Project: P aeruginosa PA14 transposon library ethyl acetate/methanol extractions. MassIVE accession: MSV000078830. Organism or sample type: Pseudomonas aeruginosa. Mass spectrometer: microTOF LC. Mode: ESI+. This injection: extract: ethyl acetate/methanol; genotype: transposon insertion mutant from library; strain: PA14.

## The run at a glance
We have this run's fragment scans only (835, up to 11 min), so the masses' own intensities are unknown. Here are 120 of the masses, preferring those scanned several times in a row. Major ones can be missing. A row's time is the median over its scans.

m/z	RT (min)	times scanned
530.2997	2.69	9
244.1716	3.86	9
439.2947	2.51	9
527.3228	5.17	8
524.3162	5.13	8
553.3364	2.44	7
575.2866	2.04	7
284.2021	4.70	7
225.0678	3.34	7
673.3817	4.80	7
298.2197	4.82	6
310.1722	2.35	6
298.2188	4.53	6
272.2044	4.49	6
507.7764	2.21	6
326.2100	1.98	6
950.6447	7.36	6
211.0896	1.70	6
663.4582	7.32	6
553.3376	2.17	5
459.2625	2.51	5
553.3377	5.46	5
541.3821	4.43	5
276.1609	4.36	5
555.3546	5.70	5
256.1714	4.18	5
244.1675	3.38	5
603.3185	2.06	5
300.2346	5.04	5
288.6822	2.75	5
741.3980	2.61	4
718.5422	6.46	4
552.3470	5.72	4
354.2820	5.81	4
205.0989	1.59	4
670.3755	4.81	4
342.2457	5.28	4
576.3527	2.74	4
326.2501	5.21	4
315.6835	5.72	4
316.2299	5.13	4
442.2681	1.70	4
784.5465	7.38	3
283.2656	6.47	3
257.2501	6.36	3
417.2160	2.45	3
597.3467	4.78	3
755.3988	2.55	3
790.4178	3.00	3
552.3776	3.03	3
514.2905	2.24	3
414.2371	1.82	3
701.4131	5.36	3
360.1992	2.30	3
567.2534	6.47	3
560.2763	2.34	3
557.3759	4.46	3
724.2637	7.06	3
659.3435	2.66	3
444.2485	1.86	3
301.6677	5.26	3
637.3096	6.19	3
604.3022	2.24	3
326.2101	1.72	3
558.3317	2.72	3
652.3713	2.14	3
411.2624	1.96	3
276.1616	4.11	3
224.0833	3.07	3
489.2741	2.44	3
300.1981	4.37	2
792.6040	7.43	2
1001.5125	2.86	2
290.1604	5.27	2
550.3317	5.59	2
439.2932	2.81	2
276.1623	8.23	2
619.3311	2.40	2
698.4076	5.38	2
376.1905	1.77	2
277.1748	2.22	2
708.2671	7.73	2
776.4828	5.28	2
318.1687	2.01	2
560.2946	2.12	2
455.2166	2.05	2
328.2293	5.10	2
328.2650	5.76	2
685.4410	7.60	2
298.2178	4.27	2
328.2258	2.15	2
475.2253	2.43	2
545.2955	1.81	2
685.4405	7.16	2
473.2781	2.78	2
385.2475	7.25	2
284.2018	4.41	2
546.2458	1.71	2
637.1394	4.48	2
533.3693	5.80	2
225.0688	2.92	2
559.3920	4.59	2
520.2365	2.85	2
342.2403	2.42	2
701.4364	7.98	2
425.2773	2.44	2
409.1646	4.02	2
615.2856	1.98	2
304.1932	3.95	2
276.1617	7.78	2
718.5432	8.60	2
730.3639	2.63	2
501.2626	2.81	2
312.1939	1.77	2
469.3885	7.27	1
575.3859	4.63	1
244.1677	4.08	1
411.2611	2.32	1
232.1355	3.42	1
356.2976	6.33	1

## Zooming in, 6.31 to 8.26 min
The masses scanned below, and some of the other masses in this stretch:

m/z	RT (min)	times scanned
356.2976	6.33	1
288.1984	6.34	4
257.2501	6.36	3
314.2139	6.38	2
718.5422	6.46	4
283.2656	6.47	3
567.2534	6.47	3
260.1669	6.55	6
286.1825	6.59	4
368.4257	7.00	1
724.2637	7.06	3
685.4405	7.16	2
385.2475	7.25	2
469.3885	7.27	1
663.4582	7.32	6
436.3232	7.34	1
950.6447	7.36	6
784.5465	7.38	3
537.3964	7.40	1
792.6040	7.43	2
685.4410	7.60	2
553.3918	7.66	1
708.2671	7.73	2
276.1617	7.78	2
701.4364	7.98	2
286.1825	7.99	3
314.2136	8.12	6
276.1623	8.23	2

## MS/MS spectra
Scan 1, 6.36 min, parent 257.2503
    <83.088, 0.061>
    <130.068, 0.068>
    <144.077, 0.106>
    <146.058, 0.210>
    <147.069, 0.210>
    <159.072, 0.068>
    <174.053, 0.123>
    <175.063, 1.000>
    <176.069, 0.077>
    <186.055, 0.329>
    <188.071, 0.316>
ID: Tentative composition C16H33O2+. A better scan would help confirm this. Some main peaks are unassigned, so the spectrum may be mixed.

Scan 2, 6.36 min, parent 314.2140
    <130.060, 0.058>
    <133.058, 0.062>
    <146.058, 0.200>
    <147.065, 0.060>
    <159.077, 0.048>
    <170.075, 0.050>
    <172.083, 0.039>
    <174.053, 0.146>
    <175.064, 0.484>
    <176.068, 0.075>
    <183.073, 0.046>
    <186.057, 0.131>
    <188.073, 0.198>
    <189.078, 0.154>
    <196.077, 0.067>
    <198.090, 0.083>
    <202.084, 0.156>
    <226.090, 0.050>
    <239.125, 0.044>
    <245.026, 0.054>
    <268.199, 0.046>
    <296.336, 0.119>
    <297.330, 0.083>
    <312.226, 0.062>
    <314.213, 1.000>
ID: Likely metal adduct ion.

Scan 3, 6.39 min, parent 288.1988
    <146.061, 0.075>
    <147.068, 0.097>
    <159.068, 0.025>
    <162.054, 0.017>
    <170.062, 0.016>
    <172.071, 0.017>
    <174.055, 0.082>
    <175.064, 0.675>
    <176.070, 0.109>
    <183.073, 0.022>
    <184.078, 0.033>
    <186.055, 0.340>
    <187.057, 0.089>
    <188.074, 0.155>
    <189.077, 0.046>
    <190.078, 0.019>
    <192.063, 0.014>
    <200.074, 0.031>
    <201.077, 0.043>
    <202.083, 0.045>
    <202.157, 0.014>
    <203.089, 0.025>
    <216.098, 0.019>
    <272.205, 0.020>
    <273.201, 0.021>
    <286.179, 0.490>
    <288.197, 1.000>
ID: Reads as calcium adduct ion (CaC17H30N+).

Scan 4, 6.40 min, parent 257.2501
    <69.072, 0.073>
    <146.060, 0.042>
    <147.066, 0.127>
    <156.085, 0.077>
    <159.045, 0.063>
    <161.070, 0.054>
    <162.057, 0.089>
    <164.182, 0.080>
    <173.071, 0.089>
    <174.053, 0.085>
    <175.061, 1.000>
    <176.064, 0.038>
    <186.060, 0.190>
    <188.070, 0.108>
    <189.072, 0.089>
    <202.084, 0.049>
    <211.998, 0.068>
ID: Tentative composition C16H33O2+. Some main peaks are unassigned, so the spectrum may be mixed.

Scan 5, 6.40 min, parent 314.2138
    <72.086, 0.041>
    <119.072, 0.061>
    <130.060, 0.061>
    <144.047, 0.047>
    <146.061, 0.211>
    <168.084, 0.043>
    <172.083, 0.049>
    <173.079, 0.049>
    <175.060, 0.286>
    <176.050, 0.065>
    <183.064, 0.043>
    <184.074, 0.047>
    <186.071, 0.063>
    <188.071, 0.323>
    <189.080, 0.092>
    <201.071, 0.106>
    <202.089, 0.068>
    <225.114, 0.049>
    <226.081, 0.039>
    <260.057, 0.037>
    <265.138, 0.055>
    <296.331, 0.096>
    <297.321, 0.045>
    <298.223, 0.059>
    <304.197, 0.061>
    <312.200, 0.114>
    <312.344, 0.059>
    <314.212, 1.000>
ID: Tentative composition C20H28NO2+.

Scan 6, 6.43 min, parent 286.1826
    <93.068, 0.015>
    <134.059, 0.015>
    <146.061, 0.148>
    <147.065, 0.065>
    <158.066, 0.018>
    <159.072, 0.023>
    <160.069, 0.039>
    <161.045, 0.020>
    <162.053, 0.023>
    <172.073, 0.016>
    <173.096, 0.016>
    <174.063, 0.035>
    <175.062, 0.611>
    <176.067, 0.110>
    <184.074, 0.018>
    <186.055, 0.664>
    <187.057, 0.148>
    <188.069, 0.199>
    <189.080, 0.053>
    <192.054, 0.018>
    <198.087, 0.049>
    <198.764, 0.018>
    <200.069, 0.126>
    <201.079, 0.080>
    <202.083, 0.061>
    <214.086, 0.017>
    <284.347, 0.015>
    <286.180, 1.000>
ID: Reads as calcium adduct ion (CaC15H29NNa+).

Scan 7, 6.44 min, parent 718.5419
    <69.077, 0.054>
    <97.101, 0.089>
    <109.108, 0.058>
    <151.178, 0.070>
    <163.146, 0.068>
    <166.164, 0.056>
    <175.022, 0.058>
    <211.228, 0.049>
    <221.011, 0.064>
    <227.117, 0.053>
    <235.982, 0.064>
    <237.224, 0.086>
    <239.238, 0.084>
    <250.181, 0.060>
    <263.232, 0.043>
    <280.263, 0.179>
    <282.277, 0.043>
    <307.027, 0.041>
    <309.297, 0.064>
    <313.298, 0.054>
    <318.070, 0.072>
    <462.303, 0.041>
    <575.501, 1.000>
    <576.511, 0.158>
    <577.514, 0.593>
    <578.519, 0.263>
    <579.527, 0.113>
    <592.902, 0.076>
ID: Tentative composition C39H77NO8P+.
Annotated peaks:
  576.511 C33H71NO4P+
  282.277 C18H36NO+
  280.263 C18H34NO+
  250.181 C15H24NO2+
  239.238 C16H31O+
  237.224 C16H29O+
  163.146 C12H19+
  97.101 C7H13+

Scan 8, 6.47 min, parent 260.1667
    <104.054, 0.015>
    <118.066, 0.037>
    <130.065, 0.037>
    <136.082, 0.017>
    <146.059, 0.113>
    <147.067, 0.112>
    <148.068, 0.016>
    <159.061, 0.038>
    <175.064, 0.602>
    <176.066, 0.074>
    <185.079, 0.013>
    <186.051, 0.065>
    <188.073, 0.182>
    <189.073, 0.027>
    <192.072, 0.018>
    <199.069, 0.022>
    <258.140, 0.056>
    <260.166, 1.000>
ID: Likely formula C16H21NO2 ([M+H]+, ion C16H22NO2+).
Annotated peaks:
  260.166 C16H22NO2+ precursor
  146.059 C9H8NO+
  130.065 C9H8N+
  118.066 C8H8N+
Candidates for C16H21NO2 [M+H]+, with the chance of each:
  2-heptyl-3-hydroxy-4(1H)-Quinolone, CCCCCCCc1nc2ccccc2c(O)c1O (0.25)
  something else (0.75)

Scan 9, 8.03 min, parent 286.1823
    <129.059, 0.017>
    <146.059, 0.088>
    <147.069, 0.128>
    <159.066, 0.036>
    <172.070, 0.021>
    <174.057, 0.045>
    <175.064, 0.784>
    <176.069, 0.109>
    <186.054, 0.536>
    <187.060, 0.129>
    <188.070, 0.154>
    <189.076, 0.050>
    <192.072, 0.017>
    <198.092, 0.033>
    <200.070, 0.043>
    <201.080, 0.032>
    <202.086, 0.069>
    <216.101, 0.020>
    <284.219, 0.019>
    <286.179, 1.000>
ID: Reads as calcium adduct ion (CaC15H29NNa+).

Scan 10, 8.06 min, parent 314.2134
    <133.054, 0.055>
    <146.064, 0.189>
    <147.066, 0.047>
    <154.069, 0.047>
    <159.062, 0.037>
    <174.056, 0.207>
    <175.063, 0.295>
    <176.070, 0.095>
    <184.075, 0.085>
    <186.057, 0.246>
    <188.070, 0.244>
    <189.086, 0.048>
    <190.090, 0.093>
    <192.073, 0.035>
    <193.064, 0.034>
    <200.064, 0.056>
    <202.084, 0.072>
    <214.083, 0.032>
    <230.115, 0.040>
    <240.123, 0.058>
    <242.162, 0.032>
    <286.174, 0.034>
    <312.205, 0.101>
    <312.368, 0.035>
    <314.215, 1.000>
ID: Likely formula C20H27NO2 ([M+H]+, ion C20H28NO2+).
Annotated peaks:
  314.215 C20H28NO2+ precursor
  230.115 C14H16NO2+ (loss of C6H12)
  188.070 C11H10NO2+
  186.057 C11H8NO2+
  184.075 C12H10NO+
  176.070 C10H10NO2+
  174.056 C10H8NO2+

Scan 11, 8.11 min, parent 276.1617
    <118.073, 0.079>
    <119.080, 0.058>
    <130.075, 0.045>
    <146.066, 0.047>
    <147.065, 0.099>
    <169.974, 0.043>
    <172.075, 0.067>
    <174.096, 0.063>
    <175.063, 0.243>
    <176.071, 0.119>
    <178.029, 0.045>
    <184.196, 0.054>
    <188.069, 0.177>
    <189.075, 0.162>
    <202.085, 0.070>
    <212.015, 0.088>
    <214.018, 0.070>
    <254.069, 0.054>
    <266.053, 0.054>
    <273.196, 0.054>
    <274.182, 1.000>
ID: Tentative composition C16H22NO3+. A better scan would help confirm this. Some main peaks are unassigned, so the spectrum may be mixed.

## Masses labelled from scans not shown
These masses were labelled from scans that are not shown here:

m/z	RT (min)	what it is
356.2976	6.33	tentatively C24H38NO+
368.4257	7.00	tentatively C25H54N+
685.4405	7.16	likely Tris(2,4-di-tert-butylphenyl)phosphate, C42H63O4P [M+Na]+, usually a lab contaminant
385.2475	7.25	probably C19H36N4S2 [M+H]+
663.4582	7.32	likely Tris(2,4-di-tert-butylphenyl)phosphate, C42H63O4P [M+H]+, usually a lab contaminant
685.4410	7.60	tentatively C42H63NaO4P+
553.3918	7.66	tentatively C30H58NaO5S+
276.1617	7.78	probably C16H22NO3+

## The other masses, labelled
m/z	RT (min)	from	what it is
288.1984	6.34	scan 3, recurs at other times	probably a calcium adduct ion (perhaps background, or a peak's tail)
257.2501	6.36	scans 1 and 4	tentatively C16H33O2+ (the spectrum may be mixed)
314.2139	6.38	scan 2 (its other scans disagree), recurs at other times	probably a metal adduct ion (perhaps background, or a peak's tail)
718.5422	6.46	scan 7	tentatively C39H77NO8P+
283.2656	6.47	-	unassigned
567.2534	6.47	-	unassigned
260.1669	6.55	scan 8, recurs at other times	probably C16H21NO2 [M+H]+ (perhaps background, or a peak's tail)
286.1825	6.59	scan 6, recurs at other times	probably a calcium adduct ion (perhaps background, or a peak's tail)
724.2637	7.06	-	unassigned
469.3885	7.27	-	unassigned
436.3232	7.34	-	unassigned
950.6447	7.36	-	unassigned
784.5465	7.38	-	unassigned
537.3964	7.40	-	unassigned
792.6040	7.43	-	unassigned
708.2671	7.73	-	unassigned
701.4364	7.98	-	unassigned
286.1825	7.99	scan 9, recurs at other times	probably a calcium adduct ion (perhaps background, or a peak's tail)
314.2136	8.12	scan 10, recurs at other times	probably C20H27NO2 [M+H]+ (perhaps background, or a peak's tail)
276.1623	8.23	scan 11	tentatively C16H22NO3+ (the spectrum may be mixed)